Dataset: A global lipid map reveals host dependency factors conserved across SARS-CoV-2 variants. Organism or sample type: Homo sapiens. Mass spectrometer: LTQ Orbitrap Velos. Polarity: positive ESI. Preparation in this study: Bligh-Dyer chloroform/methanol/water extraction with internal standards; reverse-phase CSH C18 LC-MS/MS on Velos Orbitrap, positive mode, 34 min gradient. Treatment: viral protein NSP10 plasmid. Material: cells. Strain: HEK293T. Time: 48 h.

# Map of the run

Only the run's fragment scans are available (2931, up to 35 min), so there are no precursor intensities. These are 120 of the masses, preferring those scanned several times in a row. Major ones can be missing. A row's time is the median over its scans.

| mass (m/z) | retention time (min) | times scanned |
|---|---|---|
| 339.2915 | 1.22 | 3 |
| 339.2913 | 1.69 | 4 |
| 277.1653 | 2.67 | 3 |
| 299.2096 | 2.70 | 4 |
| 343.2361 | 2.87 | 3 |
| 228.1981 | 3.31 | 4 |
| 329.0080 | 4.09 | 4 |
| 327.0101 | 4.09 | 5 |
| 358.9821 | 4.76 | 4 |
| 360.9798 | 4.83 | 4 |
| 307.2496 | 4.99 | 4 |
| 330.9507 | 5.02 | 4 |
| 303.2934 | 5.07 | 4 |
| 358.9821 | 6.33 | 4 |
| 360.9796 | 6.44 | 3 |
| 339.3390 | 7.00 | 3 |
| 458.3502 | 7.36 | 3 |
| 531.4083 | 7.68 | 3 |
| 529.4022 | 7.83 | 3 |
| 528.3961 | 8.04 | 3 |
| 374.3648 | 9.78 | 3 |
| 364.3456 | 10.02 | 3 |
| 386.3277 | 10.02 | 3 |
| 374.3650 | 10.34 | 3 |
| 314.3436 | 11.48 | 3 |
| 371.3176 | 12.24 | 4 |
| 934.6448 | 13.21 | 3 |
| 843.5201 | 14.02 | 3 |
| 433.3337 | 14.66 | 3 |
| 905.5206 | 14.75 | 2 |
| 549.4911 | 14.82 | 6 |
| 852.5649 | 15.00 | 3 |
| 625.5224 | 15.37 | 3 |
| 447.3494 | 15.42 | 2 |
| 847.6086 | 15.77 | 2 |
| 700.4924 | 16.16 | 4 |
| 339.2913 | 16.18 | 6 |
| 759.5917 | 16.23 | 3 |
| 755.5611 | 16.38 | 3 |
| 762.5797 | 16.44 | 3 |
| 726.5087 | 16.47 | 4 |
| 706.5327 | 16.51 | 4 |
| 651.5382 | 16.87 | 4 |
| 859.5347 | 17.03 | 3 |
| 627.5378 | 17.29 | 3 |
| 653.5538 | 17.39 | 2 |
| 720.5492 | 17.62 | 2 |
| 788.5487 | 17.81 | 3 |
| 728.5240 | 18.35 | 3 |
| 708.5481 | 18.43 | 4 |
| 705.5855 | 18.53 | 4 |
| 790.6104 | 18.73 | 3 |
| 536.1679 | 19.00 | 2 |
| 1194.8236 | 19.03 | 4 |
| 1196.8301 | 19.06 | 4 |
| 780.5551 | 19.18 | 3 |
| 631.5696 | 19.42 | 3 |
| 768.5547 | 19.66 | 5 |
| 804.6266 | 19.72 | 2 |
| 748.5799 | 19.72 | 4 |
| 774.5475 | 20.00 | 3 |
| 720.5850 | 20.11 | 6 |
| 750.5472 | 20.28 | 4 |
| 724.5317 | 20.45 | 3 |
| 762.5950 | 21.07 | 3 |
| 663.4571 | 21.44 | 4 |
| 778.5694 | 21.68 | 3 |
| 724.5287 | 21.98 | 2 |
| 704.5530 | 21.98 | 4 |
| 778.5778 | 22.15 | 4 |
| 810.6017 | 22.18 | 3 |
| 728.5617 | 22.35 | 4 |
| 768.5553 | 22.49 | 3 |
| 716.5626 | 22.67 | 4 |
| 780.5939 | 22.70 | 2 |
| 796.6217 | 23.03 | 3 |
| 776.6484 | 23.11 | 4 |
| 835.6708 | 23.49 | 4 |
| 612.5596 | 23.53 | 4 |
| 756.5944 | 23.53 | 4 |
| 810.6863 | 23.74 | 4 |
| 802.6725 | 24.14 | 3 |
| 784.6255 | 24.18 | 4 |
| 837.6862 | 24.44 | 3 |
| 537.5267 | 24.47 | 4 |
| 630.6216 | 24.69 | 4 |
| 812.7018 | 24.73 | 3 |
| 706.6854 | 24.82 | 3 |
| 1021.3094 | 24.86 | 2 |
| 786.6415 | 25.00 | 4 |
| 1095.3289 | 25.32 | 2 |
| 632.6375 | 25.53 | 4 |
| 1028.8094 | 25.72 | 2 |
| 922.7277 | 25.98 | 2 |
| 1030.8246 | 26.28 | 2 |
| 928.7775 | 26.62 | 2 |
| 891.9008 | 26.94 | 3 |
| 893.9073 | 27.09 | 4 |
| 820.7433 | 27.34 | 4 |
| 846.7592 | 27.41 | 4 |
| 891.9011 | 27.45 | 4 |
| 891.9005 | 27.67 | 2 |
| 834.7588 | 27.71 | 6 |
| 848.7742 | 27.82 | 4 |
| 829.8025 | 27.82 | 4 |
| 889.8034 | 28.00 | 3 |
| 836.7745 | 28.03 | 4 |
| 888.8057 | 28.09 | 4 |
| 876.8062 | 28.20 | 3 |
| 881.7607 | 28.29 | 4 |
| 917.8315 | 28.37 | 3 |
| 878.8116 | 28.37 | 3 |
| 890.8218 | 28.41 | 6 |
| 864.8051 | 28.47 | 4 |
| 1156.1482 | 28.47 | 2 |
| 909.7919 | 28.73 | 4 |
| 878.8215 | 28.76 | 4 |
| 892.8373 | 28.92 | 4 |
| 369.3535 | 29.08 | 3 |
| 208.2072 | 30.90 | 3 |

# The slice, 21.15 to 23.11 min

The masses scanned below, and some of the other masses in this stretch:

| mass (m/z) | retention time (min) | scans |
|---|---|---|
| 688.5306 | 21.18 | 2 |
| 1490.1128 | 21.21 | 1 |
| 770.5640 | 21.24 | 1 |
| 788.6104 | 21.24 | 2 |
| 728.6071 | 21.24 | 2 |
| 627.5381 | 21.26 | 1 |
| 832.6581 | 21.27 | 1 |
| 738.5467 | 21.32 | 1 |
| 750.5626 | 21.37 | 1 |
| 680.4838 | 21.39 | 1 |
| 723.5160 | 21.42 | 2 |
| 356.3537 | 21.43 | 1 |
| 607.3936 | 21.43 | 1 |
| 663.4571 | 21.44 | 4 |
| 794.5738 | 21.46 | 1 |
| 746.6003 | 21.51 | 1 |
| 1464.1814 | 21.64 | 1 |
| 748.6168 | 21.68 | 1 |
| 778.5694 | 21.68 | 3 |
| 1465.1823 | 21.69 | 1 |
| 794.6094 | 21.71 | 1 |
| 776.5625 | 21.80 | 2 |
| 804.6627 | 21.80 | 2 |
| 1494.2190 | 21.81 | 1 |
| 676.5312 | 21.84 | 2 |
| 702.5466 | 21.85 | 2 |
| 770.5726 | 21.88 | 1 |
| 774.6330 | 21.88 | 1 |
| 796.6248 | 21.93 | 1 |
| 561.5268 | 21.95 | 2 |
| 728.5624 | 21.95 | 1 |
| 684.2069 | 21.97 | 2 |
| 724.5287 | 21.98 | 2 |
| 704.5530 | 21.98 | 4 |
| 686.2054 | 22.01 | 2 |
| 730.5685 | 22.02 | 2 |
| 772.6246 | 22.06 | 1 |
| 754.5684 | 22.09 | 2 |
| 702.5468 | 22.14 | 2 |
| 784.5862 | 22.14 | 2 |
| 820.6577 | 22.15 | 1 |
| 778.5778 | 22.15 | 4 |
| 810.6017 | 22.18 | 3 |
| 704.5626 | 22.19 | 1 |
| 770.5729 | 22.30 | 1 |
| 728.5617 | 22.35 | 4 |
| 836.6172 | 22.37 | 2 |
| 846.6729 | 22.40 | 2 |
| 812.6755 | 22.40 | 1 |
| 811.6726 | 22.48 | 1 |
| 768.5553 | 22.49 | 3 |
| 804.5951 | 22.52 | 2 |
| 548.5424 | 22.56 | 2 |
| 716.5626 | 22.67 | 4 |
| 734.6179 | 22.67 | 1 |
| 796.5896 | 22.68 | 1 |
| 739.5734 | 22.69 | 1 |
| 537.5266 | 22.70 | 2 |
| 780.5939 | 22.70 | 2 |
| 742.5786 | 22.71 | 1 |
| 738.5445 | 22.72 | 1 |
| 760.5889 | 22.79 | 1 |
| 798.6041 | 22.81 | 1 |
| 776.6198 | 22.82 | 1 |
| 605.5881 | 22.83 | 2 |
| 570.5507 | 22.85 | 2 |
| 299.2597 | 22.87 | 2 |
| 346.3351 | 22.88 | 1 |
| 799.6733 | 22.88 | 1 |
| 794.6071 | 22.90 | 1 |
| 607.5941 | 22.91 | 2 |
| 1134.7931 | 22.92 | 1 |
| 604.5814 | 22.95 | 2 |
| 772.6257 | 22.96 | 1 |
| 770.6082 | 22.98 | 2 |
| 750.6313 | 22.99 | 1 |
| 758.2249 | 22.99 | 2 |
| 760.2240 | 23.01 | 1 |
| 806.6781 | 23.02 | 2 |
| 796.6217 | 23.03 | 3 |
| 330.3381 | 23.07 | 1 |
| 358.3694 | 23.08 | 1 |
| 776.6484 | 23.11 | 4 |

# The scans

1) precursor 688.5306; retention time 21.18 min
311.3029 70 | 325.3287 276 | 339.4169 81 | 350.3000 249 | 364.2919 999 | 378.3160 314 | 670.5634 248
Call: C38H75NO7P+; most likely C38H74NO7P as [M+H]+. No structure assigned. Class: Glycerophospholipids. A better scan would help confirm this.
Peak formulas, by exact mass: 378.3160 C20H45NO3P+

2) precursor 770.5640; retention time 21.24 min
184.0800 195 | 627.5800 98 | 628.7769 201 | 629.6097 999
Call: Ion formula probably C43H79NO8P+. What was isolated is the M+2 isotope of that ion.

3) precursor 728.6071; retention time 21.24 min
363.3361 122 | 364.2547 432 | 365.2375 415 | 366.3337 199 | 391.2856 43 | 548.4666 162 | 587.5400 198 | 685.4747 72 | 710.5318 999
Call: Ion formula probably C42H82NO8+. A better scan would help confirm this. Some main peaks are unassigned, so the spectrum may be mixed.

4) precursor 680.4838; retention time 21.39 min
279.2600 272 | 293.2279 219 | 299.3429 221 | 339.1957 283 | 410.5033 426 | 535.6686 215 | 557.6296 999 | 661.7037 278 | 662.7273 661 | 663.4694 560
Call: Ion formula C42H67NO4P+; adduct and structure open. Another ion of the same compound would help confirm this. Some main peaks are unassigned, so the spectrum may be mixed.

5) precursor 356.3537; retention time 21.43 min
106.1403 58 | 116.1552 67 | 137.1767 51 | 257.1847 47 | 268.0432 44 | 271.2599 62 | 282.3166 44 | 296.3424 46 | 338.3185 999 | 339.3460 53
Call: Ion formula C22H46NO2+; adduct and structure open.

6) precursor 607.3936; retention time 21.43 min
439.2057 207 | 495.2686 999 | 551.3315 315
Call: C38H56O4P+; most likely C38H55O4P as [M+H]+. No structure assigned. Class: Organic phosphoric acids and derivatives.
Candidates for C38H55O4P [M+H]+, with the chance of each: CC(C)(C)c1ccc(OP(=O)(Oc2ccc(C(C)(C)C)cc2C(C)(C)C)Oc2ccc(C(C)(C)C)cc2C(C)(C)C)cc1 (in silico): 16%; (2-tert-butylphenyl) bis(2,4-ditert-butylphenyl) phosphate, CC(C)(C)c1ccc(OP(=O)(Oc2ccccc2C(C)(C)C)Oc2ccc(C(C)(C)C)cc2C(C)(C)C)c(C(C)(C)C)c1: 4%; something else: 80%
Peak formulas, by exact mass: 551.3315 C34H48O4P+ (loss of C4H8); 495.2686 C30H40O4P+ (loss of C8H16); 439.2057 C26H32O4P+ (loss of C12H24)

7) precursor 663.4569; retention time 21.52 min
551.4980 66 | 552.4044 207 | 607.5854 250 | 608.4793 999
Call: Ion formula C42H64O4P+; adduct and structure open. A better scan would help confirm this.

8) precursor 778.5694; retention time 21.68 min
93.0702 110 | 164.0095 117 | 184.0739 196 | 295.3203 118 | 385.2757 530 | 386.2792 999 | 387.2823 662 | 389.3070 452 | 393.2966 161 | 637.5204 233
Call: Ion formula probably C45H79NO7P+. What was isolated is the M+2 isotope of that ion.

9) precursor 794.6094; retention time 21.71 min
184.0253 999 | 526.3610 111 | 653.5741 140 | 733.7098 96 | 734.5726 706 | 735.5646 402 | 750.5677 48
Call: Ion formula probably C46H85NO7P+. A better scan would help confirm this.

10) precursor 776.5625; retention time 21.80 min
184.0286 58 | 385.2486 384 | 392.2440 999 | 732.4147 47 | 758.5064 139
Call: Ion formula C45H79NO7P+; adduct and structure open. A better scan would help confirm this.

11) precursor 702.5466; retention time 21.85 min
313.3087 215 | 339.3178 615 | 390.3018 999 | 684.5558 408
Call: Ion formula C39H77NO7P+; adduct and structure open. A better scan would help confirm this.

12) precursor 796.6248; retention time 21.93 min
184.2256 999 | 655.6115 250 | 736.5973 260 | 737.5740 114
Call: Ion formula probably C46H87NO7P+. A better scan would help confirm this. Some main peaks are unassigned, so the spectrum may be mixed.

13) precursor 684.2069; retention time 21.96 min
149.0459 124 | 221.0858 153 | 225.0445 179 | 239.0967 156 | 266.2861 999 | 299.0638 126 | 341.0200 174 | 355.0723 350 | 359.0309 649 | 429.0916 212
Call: Reads as siloxane background ion.

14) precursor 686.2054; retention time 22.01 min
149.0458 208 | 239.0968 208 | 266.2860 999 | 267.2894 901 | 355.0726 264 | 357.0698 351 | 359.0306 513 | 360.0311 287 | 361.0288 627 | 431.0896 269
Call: Reads as siloxane background ion.

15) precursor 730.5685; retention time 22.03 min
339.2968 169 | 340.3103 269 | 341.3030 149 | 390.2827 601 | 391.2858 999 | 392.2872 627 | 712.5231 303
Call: Ion formula probably C41H79NO7P+. What was isolated is the M+2 isotope of that ion.

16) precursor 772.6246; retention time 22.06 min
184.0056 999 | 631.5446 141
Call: Ion formula probably C44H87NO7P+. Another ion of the same compound would help confirm this.

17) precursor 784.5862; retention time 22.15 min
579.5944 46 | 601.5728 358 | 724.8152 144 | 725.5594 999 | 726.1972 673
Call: Ion formula probably C42H84NNaO8P+. A better scan would help confirm this. Some main peaks are unassigned, so the spectrum may be mixed.

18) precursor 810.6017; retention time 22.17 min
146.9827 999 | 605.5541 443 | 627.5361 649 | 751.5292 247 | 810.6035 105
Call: Ion formula C44H86NNaO8P+; adduct and structure open. A better scan would help confirm this.
Peak formulas, by exact mass: 810.6035 C44H86NNaO8P+ precursor; 751.5292 C41H77NaO8P+ (loss of C3H9N); 605.5541 C39H73O4+; 146.9827 C2H5NaO4P+

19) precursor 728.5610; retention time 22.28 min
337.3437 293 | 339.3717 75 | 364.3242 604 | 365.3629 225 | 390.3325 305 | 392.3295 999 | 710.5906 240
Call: Ion formula probably C41H79NO7P+. Class: Glycerophospholipids. A better scan would help confirm this.
Peak formulas, by exact mass: 392.3295 C25H44O3+•; 364.3242 C23H42NO2+

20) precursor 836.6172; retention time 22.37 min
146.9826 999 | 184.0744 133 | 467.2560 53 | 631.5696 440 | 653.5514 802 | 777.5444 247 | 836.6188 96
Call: C46H88NNaO8P+; most likely C46H88NO8P as [M+Na]+. No structure assigned. Class: Glycerophospholipids. A better scan would help confirm this.
Peak formulas, by exact mass: 836.6188 C46H88NNaO8P+ precursor; 777.5444 C43H79NaO8P+ (loss of C3H9N); 631.5696 C41H75O4+; 467.2560 C23H41NaO6P+; 146.9826 C2H5NaO4P+

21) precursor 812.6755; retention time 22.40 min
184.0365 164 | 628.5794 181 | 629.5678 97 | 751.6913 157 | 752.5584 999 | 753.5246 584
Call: Ion formula probably C47H92N2O6P+. What was isolated is the M+1 isotope of that ion.

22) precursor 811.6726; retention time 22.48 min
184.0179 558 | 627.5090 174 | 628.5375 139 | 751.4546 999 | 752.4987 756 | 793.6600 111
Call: Ion formula probably C47H92N2O6P+. A better scan would help confirm this. Some main peaks are unassigned, so the spectrum may be mixed.

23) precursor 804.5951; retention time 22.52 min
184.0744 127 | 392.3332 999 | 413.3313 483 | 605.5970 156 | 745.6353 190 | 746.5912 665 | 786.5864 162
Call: Ion formula C47H83NO7P+; adduct and structure open. Class: Glycerophospholipids. A better scan would help confirm this.
Peak formulas, by exact mass: 786.5864 C47H81NO6P+ (loss of H2O); 746.5912 C45H81NO5P+ (loss of C2H2O2); 413.3313 C27H43NO2+•; 392.3332 C28H42N+; 184.0744 C5H15NO4P+

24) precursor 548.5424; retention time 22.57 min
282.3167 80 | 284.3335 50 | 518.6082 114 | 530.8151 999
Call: Ion formula C36H70NO2+; adduct and structure open. A better scan would help confirm this. Some main peaks are unassigned, so the spectrum may be mixed.

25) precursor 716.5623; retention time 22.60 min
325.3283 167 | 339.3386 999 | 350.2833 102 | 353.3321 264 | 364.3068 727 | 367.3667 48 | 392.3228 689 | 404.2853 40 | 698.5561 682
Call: Ion formula probably C40H79NO7P+.

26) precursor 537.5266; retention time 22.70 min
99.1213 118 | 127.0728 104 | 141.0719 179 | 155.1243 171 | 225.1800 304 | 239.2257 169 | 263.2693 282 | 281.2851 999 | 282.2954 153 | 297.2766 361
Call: Ion formula probably C35H69O3+.

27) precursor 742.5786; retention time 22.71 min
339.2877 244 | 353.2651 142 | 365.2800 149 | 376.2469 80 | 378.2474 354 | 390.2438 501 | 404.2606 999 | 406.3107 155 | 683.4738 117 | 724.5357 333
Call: Ion formula probably C42H81NO7P+.

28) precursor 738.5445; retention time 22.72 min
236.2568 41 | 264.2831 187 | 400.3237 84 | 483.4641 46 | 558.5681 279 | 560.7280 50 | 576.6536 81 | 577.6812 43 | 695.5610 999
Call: Ion formula C40H78NNaO7P+; adduct and structure open. A better scan would help confirm this.

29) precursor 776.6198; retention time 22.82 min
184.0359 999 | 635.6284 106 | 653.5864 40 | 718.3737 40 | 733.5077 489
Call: Ion formula probably C43H87NO8P+. A better scan would help confirm this.

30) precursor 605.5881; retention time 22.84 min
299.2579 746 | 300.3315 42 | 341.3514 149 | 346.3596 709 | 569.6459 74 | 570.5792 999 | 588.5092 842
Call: Reads as inorganic or metal-containing ion. A better scan would help confirm this.

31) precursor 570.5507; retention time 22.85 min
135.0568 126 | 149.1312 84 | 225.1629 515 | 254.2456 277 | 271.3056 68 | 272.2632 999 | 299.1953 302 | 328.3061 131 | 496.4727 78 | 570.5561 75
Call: Ion formula probably C35H72NO4+. A better scan would help confirm this. Some main peaks are unassigned, so the spectrum may be mixed.

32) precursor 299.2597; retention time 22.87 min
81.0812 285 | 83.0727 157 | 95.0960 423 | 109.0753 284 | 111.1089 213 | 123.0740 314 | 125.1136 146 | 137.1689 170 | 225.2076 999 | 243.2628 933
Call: Ion formula C18H35O3+; adduct and structure open. A better scan would help confirm this. Some main peaks are unassigned, so the spectrum may be mixed.

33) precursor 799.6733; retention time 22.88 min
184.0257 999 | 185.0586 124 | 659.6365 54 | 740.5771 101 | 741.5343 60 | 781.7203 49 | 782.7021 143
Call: Ion formula probably C46H92N2O6P+. A better scan would help confirm this.

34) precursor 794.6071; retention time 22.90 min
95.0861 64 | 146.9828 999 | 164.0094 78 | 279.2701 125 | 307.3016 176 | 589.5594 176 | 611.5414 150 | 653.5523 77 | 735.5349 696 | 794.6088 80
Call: Tentatively the lipid PC O-36:2 (C44H86NO7P, [M+Na]+).
Peak formulas, by exact mass: 794.6088 C44H86NNaO7P+ precursor; 735.5349 C41H77NaO7P+ (loss of C3H9N); 589.5594 C39H73O3+; 307.3016 C21H39O+; 279.2701 C19H35O+; 164.0094 C2H8NNaO4P+; 146.9828 C2H5NaO4P+; 95.0861 C7H11+

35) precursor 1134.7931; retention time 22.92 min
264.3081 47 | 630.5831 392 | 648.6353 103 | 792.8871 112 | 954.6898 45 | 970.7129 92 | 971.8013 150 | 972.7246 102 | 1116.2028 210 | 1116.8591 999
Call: Ion formula probably C60H112NO18+. A better scan would help confirm this.

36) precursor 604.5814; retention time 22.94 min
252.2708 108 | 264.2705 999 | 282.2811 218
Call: Candidate ion formulas, none certain: C41H75NNa+ 0.51; C38H74N3O2+ 0.26. If right, neutral C41H75N, [M+Na]+. Under C41H75NNa+: assigned product ions: 264.2705 C18H34N+, 252.2708 C17H34N+.

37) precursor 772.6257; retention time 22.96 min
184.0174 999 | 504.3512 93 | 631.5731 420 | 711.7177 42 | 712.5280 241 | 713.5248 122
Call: Appears at about the same time as scan 34, and together they fit one molecule, C44H86NO7P, as [M+Na]+ there and [M+H]+ here. That would make the ion C44H87NO7P+.
Peak formulas, by exact mass: 184.0174 C7H7NO3P+

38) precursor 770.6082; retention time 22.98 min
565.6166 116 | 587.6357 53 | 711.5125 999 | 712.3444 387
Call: Ion formula probably C44H85NO7P+. Some main peaks are unassigned, so the spectrum may be mixed.

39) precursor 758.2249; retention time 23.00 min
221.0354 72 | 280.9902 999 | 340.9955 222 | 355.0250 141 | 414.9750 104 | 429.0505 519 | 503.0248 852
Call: Reads as siloxane background ion. A better scan would help confirm this.

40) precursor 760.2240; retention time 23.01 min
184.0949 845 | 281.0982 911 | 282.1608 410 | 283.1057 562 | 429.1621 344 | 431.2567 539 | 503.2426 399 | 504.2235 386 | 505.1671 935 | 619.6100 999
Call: Reads as siloxane background ion. A better scan would help confirm this.

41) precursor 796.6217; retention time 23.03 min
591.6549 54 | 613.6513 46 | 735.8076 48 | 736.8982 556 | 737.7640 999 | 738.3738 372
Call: Ion formula probably C44H88NNaO7P+. A better scan would help confirm this. Some main peaks are unassigned, so the spectrum may be mixed.

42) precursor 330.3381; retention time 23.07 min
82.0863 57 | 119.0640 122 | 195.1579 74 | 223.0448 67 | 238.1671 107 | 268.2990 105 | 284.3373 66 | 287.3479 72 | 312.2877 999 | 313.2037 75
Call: Ion formula probably C20H44NO2+. Some main peaks are unassigned, so the spectrum may be mixed.

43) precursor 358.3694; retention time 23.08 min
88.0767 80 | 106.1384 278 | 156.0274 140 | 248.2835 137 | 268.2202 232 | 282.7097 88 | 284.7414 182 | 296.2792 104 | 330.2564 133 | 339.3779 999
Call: Ion formula C22H48NO2+; adduct and structure open. A better scan would help confirm this. Some main peaks are unassigned, so the spectrum may be mixed.

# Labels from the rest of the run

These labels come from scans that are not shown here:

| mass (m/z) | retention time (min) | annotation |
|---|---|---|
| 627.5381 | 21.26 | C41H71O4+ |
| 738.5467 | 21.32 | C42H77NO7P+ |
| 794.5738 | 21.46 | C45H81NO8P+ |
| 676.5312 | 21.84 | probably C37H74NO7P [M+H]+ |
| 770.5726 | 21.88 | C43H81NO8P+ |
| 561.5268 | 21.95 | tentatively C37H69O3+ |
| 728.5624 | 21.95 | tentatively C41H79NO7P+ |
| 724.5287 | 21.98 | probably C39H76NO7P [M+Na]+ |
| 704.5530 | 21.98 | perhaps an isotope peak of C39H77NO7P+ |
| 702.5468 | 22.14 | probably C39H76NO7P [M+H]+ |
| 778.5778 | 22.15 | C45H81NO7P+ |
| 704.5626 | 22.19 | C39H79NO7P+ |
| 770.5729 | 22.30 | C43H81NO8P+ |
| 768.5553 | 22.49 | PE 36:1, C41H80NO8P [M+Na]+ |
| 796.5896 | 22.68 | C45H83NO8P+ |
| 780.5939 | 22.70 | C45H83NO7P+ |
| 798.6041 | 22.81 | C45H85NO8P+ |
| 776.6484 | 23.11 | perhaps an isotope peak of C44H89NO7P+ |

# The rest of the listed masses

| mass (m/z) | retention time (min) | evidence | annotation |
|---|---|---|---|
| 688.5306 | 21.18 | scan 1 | probably C38H74NO7P [M+H]+ |
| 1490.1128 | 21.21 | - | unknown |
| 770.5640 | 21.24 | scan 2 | perhaps an isotope peak of C43H79NO8P+ |
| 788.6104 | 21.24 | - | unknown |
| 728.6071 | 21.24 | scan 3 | tentatively C42H82NO8+ (the spectrum may be mixed) |
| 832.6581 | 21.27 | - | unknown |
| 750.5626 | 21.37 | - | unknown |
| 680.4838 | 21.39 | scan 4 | probably C42H67NO4P+ (the spectrum may be mixed) |
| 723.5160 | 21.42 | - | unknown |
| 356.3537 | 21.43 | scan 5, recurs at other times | probably C22H46NO2+ (perhaps background, or a peak's tail) |
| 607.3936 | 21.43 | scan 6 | probably C38H55O4P [M+H]+ |
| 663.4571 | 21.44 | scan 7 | probably C42H64O4P+ |
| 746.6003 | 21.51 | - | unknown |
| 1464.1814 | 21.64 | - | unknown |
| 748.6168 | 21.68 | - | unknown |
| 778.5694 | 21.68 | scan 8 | perhaps an isotope peak of C45H79NO7P+ |
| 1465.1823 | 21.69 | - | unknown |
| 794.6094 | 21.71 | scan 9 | tentatively C46H85NO7P+ |
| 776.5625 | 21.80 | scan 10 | probably C45H79NO7P+ |
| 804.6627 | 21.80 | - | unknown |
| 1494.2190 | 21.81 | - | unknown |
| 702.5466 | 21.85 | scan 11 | probably C39H77NO7P+ |
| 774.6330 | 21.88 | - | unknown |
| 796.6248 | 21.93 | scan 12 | tentatively C46H87NO7P+ (the spectrum may be mixed) |
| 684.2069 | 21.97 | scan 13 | probably a siloxane background ion |
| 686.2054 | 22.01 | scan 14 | probably a siloxane background ion |
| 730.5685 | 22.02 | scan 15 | perhaps an isotope peak of C41H79NO7P+ |
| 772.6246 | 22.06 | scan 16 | tentatively C44H87NO7P+ |
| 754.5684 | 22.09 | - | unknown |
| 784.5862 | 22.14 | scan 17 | tentatively C42H84NNaO8P+ (the spectrum may be mixed) |
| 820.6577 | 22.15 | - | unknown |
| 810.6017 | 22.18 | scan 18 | probably C44H86NNaO8P+ |
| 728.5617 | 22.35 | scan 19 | tentatively C41H79NO7P+ |
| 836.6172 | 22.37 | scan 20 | probably C46H88NO8P [M+Na]+ |
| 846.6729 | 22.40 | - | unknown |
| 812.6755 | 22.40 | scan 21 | perhaps an isotope peak of C47H92N2O6P+ |
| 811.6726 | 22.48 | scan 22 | tentatively C47H92N2O6P+ (the spectrum may be mixed) |
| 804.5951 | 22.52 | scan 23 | probably C47H83NO7P+ |
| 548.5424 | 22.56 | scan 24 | probably C36H70NO2+ (the spectrum may be mixed) |
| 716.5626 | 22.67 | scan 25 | tentatively C40H79NO7P+ |
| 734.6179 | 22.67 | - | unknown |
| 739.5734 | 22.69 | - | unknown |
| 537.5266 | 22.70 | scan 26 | tentatively C35H69O3+ |
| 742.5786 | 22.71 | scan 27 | tentatively C42H81NO7P+ |
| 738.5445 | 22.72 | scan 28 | probably C40H78NNaO7P+ |
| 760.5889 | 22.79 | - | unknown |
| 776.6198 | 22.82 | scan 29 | tentatively C43H87NO8P+ |
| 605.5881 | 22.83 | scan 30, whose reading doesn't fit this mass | unknown |
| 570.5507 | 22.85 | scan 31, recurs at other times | tentatively C35H72NO4+ (the spectrum may be mixed) (perhaps background, or a peak's tail) |
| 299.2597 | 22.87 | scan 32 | probably C18H35O3+ (the spectrum may be mixed) |
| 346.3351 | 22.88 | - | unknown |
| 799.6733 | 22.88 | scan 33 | tentatively C46H92N2O6P+ |
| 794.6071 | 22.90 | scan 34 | tentatively PC O-36:2, C44H86NO7P [M+Na]+ |
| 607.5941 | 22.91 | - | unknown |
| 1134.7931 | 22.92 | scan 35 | tentatively C60H112NO18+ |
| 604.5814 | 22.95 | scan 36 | unknown |
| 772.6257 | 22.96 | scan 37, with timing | probably [M+H]+ of the molecule that gives 794.6071 (tentatively PC O-36:2) |
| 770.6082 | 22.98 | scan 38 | tentatively C44H85NO7P+ (the spectrum may be mixed) |
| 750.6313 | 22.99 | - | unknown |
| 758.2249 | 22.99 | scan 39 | probably a siloxane background ion |
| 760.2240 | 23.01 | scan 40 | probably a siloxane background ion |
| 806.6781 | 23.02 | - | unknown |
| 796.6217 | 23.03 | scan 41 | tentatively C44H88NNaO7P+ (the spectrum may be mixed) |
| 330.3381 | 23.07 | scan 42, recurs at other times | tentatively C20H44NO2+ (the spectrum may be mixed) (perhaps background, or a peak's tail) |
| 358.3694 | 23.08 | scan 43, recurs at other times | probably C22H48NO2+ (the spectrum may be mixed) (perhaps background, or a peak's tail) |

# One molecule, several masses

- At 22.90 min, 2 masses probably come from one molecule, tentatively PC O-36:2 (C44H86NO7P): 794.6071 [M+Na]+ and 772.6257 [M+H]+.